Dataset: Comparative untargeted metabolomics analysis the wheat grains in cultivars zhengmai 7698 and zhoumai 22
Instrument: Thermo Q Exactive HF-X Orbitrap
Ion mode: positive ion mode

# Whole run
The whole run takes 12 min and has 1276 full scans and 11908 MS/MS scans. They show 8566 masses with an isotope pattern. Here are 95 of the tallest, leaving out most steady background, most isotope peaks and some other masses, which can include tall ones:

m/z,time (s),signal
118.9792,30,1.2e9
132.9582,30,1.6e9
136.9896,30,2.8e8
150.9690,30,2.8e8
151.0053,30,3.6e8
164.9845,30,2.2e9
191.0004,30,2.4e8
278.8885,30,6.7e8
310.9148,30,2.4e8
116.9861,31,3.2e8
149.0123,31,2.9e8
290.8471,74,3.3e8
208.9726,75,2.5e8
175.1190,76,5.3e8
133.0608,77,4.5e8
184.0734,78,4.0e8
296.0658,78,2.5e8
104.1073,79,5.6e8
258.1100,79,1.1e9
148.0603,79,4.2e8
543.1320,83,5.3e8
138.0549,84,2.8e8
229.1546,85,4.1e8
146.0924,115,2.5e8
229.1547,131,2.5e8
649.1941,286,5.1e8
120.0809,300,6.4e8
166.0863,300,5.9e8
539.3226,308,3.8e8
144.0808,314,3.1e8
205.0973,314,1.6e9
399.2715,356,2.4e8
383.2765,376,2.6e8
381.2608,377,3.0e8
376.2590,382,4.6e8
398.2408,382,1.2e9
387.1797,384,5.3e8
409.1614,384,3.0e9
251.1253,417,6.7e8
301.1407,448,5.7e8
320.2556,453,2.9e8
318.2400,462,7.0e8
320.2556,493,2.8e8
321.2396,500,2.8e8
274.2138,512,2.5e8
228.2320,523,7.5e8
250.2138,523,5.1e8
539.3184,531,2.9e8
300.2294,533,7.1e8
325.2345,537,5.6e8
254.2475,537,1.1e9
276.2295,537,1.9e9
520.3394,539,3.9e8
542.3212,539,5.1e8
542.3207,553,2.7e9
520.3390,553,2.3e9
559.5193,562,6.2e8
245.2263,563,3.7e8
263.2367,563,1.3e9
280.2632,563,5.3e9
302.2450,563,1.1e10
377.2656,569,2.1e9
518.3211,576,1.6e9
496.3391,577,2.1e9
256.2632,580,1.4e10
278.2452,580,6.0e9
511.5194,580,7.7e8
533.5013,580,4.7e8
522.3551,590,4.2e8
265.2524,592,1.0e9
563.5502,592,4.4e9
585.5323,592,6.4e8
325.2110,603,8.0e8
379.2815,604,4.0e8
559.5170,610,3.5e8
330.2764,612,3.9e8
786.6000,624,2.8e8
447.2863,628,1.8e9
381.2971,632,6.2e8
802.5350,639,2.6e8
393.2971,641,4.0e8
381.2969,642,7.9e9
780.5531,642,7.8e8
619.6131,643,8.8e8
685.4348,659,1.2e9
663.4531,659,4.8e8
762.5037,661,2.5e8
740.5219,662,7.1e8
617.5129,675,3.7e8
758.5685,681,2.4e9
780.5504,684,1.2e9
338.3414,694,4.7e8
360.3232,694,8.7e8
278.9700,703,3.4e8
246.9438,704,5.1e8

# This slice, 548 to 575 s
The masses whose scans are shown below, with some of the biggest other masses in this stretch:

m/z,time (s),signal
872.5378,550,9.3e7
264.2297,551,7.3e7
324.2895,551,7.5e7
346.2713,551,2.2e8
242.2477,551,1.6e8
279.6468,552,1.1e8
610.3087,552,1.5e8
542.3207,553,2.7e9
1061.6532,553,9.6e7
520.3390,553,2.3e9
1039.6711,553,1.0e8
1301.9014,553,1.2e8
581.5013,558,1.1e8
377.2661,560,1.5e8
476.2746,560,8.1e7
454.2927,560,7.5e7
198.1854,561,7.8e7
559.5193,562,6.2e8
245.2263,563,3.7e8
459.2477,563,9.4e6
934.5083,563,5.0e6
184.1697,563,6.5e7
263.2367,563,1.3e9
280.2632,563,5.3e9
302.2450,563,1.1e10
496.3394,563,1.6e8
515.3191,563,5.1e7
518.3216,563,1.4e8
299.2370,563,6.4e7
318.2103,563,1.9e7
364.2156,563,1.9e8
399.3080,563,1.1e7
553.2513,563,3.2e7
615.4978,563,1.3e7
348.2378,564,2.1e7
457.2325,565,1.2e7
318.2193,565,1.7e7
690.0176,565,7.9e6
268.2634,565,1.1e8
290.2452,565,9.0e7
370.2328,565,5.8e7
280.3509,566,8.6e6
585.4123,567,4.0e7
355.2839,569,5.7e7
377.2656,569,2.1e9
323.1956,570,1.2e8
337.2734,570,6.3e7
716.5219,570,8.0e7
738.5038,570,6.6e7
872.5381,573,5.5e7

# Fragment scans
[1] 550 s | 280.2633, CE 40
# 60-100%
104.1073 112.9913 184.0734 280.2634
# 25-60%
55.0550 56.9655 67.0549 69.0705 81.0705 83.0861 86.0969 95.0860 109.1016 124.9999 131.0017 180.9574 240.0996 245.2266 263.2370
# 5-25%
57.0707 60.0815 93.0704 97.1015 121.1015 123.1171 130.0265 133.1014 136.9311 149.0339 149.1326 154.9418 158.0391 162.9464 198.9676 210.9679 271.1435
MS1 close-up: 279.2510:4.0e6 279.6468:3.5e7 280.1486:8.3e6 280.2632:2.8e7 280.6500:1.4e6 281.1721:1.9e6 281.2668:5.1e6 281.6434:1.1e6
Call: Losses from the precursor: NH3 to 263.2370, H2O + NH3 to 245.2266. Small ions: 149.1326 C11H17+, 123.1171 C9H15+, 121.1015 C9H13+, 109.1016 C8H13+, 104.1073 C5H14NO+, 97.1015 C7H13+, 95.0860 C7H11+, 93.0704 C7H9+, 86.0969 C5H12N+, 83.0861 C6H11+, 81.0705 C6H9+, 69.0705 C5H9+, 67.0549 C5H7+, 60.0815 C3H10N+, 57.0707 C4H9+, 55.0550 C4H7+. Often a marker: 104.1073 (choline); isomers are possible. The spectrum may be mixed.

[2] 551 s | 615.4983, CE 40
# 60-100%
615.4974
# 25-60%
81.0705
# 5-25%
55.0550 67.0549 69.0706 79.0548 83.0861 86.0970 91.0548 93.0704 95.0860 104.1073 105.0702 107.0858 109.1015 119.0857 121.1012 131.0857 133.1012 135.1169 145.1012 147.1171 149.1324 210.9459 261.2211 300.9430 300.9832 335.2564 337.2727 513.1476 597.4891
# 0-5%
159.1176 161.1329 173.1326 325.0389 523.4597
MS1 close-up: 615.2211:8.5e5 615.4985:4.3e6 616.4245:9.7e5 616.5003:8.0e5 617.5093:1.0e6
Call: Losses from the precursor: H2O to 597.4891. Small ions: 173.1326 C13H17+, 161.1329 C12H17+, 159.1176 C12H15+, 149.1324 C11H17+, 147.1171 C11H15+, 145.1012 C11H13+, 135.1169 C10H15+, 133.1012 C10H13+, 131.0857 C10H11+, 121.1012 C9H13+, 119.0857 C9H11+, 109.1015 C8H13+, 107.0858 C8H11+, 105.0702 C8H9+, 104.1073 C5H14NO+, 95.0860 C7H11+, 93.0704 C7H9+, 91.0548 C7H7+, 86.0970 C5H12N+, 83.0861 C6H11+, 81.0705 C6H9+, 79.0548 C6H7+, 69.0706 C5H9+, 67.0549 C5H7+, 55.0550 C4H7+. Often a marker: 104.1073 (choline), 91.0548 (benzyl or tropylium), 86.0970 (leucine or isoleucine immonium); isomers are possible.

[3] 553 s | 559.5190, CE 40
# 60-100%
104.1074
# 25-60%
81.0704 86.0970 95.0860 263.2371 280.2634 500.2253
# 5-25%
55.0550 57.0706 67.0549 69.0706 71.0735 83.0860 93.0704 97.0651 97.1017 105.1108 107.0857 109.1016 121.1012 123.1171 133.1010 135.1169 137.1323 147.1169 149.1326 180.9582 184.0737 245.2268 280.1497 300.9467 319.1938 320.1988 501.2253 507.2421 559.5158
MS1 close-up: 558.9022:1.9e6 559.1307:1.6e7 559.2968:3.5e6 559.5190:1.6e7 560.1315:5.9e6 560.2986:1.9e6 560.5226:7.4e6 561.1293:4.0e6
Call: Tentatively the lipid FA 18:2 amide (C18H33NO, [2M+H]+). Another ion of the same compound would help confirm this. Estimated probability 0.51. The spectrum may be mixed.
Fragment ions: 559.5158 C36H67N2O2+ precursor | 280.2634 C18H34NO+ | 263.2371 C18H31O+ | 245.2268 C18H29+ | 149.1326 C11H17+ | 147.1169 C11H15+ | 137.1323 C10H17+ | 135.1169 C10H15+ | 133.1010 C10H13+ | 123.1171 C9H15+ | 121.1012 C9H13+ | 109.1016 C8H13+ | 107.0857 C8H11+ | 104.1074 C5H14NO+ | 97.1017 C7H13+ | 97.0651 C6H9O+ | 95.0860 C7H11+ | 93.0704 C7H9+ | 86.0970 C5H12N+ | 83.0860 C6H11+ | 81.0704 C6H9+ | 69.0706 C5H9+ | 67.0549 C5H7+ | 57.0706 C4H9+ | 55.0550 C4H7+

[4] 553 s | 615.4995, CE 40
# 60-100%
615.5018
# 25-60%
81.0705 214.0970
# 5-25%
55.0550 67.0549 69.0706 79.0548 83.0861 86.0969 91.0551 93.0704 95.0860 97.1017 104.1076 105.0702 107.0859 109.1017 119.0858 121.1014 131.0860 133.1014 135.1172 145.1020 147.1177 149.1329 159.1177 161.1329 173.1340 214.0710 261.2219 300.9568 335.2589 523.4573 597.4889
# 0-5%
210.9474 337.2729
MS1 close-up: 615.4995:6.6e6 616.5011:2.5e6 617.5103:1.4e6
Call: Losses from the precursor: H2O to 597.4889. Small ions: 161.1329 C12H17+, 159.1177 C12H15+, 149.1329 C11H17+, 147.1177 C11H15+, 145.1020 C11H13+, 135.1172 C10H15+, 133.1014 C10H13+, 131.0860 C10H11+, 121.1014 C9H13+, 119.0858 C9H11+, 109.1017 C8H13+, 107.0859 C8H11+, 105.0702 C8H9+, 104.1076 C5H14NO+, 97.1017 C7H13+, 95.0860 C7H11+, 93.0704 C7H9+, 91.0551 C7H7+, 86.0969 C5H12N+, 83.0861 C6H11+, 81.0705 C6H9+, 79.0548 C6H7+, 69.0706 C5H9+, 67.0549 C5H7+, 55.0550 C4H7+. Often a marker: 104.1076 (choline), 91.0551 (benzyl or tropylium); isomers are possible.

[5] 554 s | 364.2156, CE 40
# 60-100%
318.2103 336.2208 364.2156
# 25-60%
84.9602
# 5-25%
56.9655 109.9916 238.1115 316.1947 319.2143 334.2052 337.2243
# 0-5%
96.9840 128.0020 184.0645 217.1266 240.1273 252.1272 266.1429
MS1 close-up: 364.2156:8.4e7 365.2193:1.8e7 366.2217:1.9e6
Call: Likely calcium adduct ion: CaC16H37N2O2Cl+. Estimated probability 0.59.

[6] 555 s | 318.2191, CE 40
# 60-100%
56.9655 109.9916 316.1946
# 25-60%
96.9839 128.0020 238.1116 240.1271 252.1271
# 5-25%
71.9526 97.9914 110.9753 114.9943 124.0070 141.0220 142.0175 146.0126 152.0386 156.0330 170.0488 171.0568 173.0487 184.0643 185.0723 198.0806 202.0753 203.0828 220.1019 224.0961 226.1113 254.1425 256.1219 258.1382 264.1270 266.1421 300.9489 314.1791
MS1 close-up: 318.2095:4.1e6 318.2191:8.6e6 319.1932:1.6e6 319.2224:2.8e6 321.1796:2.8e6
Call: Comes out with scan 3, and together they fit one molecule, C18H33NO, as [2M+H]+ there and [M+K]+ here. So this ion is probably C18H33KNO+.

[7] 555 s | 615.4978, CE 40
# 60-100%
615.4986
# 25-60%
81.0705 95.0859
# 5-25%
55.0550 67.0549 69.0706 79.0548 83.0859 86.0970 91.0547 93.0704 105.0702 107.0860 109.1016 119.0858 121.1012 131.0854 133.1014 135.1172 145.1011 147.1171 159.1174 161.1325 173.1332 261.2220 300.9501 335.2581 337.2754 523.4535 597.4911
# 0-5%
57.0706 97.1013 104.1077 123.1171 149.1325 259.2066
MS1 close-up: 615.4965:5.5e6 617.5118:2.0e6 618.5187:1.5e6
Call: Small ions: 173.1332 C13H17+, 161.1325 C12H17+, 159.1174 C12H15+, 149.1325 C11H17+, 147.1171 C11H15+, 145.1011 C11H13+, 135.1172 C10H15+, 133.1014 C10H13+, 131.0854 C10H11+, 123.1171 C9H15+, 121.1012 C9H13+, 119.0858 C9H11+, 109.1016 C8H13+, 107.0860 C8H11+, 105.0702 C8H9+, 104.1077 C5H14NO+, 97.1013 C7H13+, 95.0859 C7H11+, 93.0704 C7H9+, 91.0547 C7H7+, 86.0970 C5H12N+, 83.0859 C6H11+, 81.0705 C6H9+, 79.0548 C6H7+, 69.0706 C5H9+, 67.0549 C5H7+, 57.0706 C4H9+, 55.0550 C4H7+. Often a marker: 91.0547 (benzyl or tropylium), 86.0970 (leucine or isoleucine immonium); isomers are possible.

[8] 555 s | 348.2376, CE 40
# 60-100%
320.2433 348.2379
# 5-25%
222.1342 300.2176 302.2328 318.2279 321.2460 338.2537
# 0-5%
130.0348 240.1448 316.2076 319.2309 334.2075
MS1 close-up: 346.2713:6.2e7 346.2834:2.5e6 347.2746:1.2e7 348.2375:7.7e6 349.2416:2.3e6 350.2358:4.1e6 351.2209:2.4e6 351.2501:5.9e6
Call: Losses from the precursor: CO to 320.2433, CH2O to 318.2279. Tentative formulas, best first: C17H34NO6+, score 0.90. If right, neutral C17H33NO6, [M+H]+. If C17H34NO6+: assigned product ions: 320.2433 C16H34NO5+, 318.2279 C16H32NO5+, 302.2328 C16H32NO4+, 300.2176 C16H30NO4+, 222.1342 C9H20NO5+.

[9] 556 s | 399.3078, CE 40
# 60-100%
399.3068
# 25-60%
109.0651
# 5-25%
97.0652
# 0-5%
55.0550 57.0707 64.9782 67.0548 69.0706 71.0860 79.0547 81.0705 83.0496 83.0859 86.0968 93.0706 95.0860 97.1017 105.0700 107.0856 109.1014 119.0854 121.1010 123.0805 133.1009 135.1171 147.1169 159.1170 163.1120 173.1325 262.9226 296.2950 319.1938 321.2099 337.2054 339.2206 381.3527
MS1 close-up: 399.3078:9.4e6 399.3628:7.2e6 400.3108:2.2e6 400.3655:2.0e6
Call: Tentative composition C27H41O2+. What was isolated is the M+2 isotope of that ion. Estimated probability 0.59.

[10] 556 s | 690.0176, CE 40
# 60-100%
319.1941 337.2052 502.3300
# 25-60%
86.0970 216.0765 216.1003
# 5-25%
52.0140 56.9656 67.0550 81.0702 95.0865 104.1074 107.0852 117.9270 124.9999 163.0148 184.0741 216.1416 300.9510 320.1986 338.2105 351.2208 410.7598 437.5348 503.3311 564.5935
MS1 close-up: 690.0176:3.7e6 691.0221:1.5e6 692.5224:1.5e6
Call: Small ions: 107.0852 C8H11+, 104.1074 C5H14NO+, 95.0865 C7H11+, 86.0970 C5H12N+, 81.0702 C6H9+, 67.0550 C5H7+.

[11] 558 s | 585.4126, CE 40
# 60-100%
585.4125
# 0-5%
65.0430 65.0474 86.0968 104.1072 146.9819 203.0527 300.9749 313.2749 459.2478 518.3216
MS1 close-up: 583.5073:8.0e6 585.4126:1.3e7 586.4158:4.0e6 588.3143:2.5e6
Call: Small ions: 104.1072 C5H14NO+, 86.0968 C5H12N+. Often a marker: 104.1072 (choline), 86.0968 (leucine or isoleucine immonium); isomers are possible.

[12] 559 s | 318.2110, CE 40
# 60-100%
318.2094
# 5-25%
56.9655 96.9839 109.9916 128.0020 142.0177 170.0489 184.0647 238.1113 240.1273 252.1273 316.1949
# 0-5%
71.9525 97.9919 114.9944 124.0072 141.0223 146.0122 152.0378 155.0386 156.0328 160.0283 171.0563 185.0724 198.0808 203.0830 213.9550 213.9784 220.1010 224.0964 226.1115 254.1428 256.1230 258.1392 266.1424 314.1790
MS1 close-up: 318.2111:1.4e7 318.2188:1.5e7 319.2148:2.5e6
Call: Likely calcium adduct ion: CaC18H32NO+. Estimated probability 0.88. The spectrum may be mixed.

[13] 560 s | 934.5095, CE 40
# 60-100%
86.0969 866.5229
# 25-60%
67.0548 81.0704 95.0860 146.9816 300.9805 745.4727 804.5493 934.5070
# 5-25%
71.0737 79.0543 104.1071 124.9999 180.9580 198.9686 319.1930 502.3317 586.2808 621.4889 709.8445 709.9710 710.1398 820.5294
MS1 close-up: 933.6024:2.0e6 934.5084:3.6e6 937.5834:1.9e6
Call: Small ions: 104.1071 C5H14NO+, 95.0860 C7H11+, 86.0969 C5H12N+, 81.0704 C6H9+, 79.0543 C6H7+, 67.0548 C5H7+. Often a marker: 86.0969 (leucine or isoleucine immonium); isomers are possible.

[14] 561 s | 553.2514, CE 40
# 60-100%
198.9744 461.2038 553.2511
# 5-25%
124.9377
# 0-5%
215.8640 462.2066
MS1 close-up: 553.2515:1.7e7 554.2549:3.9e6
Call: Tentative formulas, best first: C28H38N2NaO8+, score 0.72. If right, neutral C28H38N2O8, [M+Na]+.

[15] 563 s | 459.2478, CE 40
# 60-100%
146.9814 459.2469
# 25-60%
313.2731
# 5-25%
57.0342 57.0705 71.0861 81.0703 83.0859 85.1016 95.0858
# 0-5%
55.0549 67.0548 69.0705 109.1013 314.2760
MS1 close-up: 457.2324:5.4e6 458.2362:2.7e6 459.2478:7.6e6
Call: Tentative composition C21H41NaO7P+. Possibly formed in the source. Estimated probability 0.59.
Fragment ions: 459.2469 C21H41NaO7P+ precursor | 313.2731 C19H37O3+ | 146.9814 C2H5NaO4P+ | 109.1013 C8H13+ | 95.0858 C7H11+ | 85.1016 C6H13+ | 83.0859 C6H11+ | 81.0703 C6H9+ | 71.0861 C5H11+ | 69.0705 C5H9+ | 57.0705 C4H9+ | 57.0342 C3H5O+

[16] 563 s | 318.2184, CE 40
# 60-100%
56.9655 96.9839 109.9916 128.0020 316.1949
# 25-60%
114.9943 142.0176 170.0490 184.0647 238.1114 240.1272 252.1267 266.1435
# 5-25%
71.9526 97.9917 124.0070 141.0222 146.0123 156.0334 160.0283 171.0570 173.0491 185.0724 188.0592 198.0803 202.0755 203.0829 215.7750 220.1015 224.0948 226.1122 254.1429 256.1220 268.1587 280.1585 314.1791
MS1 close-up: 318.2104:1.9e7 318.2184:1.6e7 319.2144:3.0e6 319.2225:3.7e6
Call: Appears at about the same time as scan 3, and together they fit one molecule, C18H33NO, as [2M+H]+ there and [M+K]+ here. Without that clue: Likely calcium adduct ion: CaC14H34N2O3+. Estimated probability 0.63. The spectrum may be mixed.

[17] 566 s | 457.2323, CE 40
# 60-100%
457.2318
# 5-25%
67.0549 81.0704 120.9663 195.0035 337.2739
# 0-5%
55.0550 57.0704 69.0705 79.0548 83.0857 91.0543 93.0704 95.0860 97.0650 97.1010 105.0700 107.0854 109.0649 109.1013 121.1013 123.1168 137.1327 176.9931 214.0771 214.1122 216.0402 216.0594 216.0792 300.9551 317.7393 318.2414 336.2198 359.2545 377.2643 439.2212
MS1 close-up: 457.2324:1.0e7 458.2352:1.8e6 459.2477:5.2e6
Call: Ion formula C21H39NaO7P+; adduct and structure open. Estimated probability 0.98.
Fragment ions: 457.2318 C21H39NaO7P+ precursor | 439.2212 C21H37NaO6P+ (H2O lost) | 216.0792 C13H12O3+• | 195.0035 C3H9NaO6P+ | 176.9931 C3H7NaO5P+ | 137.1327 C10H17+ | 123.1168 C9H15+ | 121.1013 C9H13+ | 109.1013 C8H13+ | 109.0649 C7H9O+ | 107.0854 C8H11+ | 105.0700 C8H9+ | 97.1010 C7H13+ | 97.0650 C6H9O+ | 95.0860 C7H11+ | 93.0704 C7H9+ | 91.0543 C7H7+ | 83.0857 C6H11+ | 81.0704 C6H9+ | 79.0548 C6H7+ | 69.0705 C5H9+ | 67.0549 C5H7+ | 57.0704 C4H9+ | 55.0550 C4H7+

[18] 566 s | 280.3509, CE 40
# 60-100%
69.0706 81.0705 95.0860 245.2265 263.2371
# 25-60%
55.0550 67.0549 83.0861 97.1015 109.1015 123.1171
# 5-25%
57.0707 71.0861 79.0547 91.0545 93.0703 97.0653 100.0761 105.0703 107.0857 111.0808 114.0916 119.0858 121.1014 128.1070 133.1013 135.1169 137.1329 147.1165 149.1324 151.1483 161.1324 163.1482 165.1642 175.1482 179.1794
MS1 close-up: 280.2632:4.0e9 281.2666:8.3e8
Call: Small ions: 79.0547 C6H7+, 71.0861 C5H11+, 69.0706 C5H9+, 67.0549 C5H7+, 57.0707 C4H9+, 55.0550 C4H7+. The spectrum may be mixed.

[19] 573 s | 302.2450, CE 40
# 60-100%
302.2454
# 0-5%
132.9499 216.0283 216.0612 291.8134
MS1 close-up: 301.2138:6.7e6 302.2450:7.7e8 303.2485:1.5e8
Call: This mass peaks at the same time as that of scan 3, and together they fit one molecule, C18H33NO, as [2M+H]+ there and [M+Na]+ here. The ion is then C18H33NNaO+.

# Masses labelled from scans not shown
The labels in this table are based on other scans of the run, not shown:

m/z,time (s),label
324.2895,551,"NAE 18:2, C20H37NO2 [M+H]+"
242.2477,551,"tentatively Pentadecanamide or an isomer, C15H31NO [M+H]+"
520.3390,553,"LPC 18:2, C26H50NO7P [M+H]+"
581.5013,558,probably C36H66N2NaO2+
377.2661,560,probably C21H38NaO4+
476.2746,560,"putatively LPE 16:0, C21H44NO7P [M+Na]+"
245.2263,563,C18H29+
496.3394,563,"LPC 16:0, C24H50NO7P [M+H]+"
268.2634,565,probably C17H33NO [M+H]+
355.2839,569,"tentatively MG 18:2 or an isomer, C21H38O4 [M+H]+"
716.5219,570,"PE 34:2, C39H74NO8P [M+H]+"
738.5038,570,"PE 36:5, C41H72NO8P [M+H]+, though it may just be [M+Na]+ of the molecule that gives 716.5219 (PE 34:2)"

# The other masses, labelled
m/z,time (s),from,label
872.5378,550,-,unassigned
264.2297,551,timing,probably [M+Na]+ of the molecule that gives 242.2477 (tentatively Pentadecanamide or an isomer)
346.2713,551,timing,probably [M+Na]+ of the molecule that gives 324.2895 (NAE 18:2)
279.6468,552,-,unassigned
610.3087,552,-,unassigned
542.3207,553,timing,probably [M+Na]+ of the molecule that gives 520.3390 (LPC 18:2)
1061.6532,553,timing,probably [2M+Na]+ of the molecule that gives 520.3390 (LPC 18:2)
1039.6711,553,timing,probably [2M+H]+ of the molecule that gives 520.3390 (LPC 18:2)
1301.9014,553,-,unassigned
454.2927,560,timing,probably [M+H]+ of the molecule that gives 476.2746 (putatively LPE 16:0)
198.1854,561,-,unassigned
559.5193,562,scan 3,"tentatively FA 18:2 amide, C18H33NO [2M+H]+ (the spectrum may be mixed), usually a lab contaminant"
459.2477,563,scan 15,tentatively C21H41NaO7P+
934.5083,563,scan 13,unassigned
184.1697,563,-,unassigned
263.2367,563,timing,"probably [M+H-NH3]+ of the molecule that gives 559.5193 (tentatively FA 18:2 amide), usually a lab contaminant"
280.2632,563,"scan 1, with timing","probably [M+H]+ of the molecule that gives 559.5193 (tentatively FA 18:2 amide), usually a lab contaminant"
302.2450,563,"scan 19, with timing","probably [M+Na]+ of the molecule that gives 559.5193 (tentatively FA 18:2 amide), usually a lab contaminant"
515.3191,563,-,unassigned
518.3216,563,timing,probably [M+Na]+ of the molecule that gives 496.3394 (LPC 16:0)
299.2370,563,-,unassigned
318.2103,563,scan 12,probably a calcium adduct ion
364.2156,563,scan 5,probably a calcium adduct ion
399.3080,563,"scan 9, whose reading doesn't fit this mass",unassigned
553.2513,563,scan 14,unassigned
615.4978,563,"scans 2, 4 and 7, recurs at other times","unassigned (perhaps background, or a peak's tail)"
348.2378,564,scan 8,unassigned
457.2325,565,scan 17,C21H39NaO7P+
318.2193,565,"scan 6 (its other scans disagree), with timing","probably [M+K]+ of the molecule that gives 559.5193 (tentatively FA 18:2 amide), usually a lab contaminant"
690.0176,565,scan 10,unassigned
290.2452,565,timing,probably [M+Na]+ of the molecule that gives 268.2634 (C17H33NO)
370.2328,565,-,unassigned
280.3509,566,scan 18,unassigned
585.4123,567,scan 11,unassigned
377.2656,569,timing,probably [M+Na]+ of the molecule that gives 355.2839 (tentatively MG 18:2 or an isomer)
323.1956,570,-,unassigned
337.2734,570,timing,probably [M+H-H2O]+ of the molecule that gives 355.2839 (tentatively MG 18:2 or an isomer)
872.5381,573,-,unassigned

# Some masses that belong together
- At 551 s, 2 masses probably come from one molecule, NAE 18:2 (C20H37NO2): 324.2895 [M+H]+ and 346.2713 [M+Na]+.
- At 551 s, 2 masses probably come from one molecule, tentatively Pentadecanamide or an isomer (C15H31NO): 242.2477 [M+H]+ and 264.2297 [M+Na]+.
- At 553 s, 4 masses probably come from one molecule, LPC 18:2 (C26H50NO7P): 520.3390 [M+H]+, 542.3207 [M+Na]+, 1039.6711 [2M+H]+ and 1061.6532 [2M+Na]+.
- At 560 s, 2 masses probably come from one molecule, putatively LPE 16:0 (C21H44NO7P): 476.2746 [M+Na]+ and 454.2927 [M+H]+.
- At 562 s, 5 masses probably come from one molecule, tentatively FA 18:2 amide (C18H33NO), usually a lab contaminant: 559.5193 [2M+H]+, 280.2632 [M+H]+, 302.2450 [M+Na]+, 318.2193 [M+K]+ and 263.2367 [M+H-NH3]+.
- At 563 s, 2 masses probably come from one molecule, LPC 16:0 (C24H50NO7P): 496.3394 [M+H]+ and 518.3216 [M+Na]+.
- At 565 s, 2 masses probably come from one molecule, C17H33NO: 268.2634 [M+H]+ and 290.2452 [M+Na]+.
- At 569 s, 3 masses probably come from one molecule, tentatively MG 18:2 or an isomer (C21H38O4): 355.2839 [M+H]+, 377.2656 [M+Na]+ and 337.2734 [M+H-H2O]+.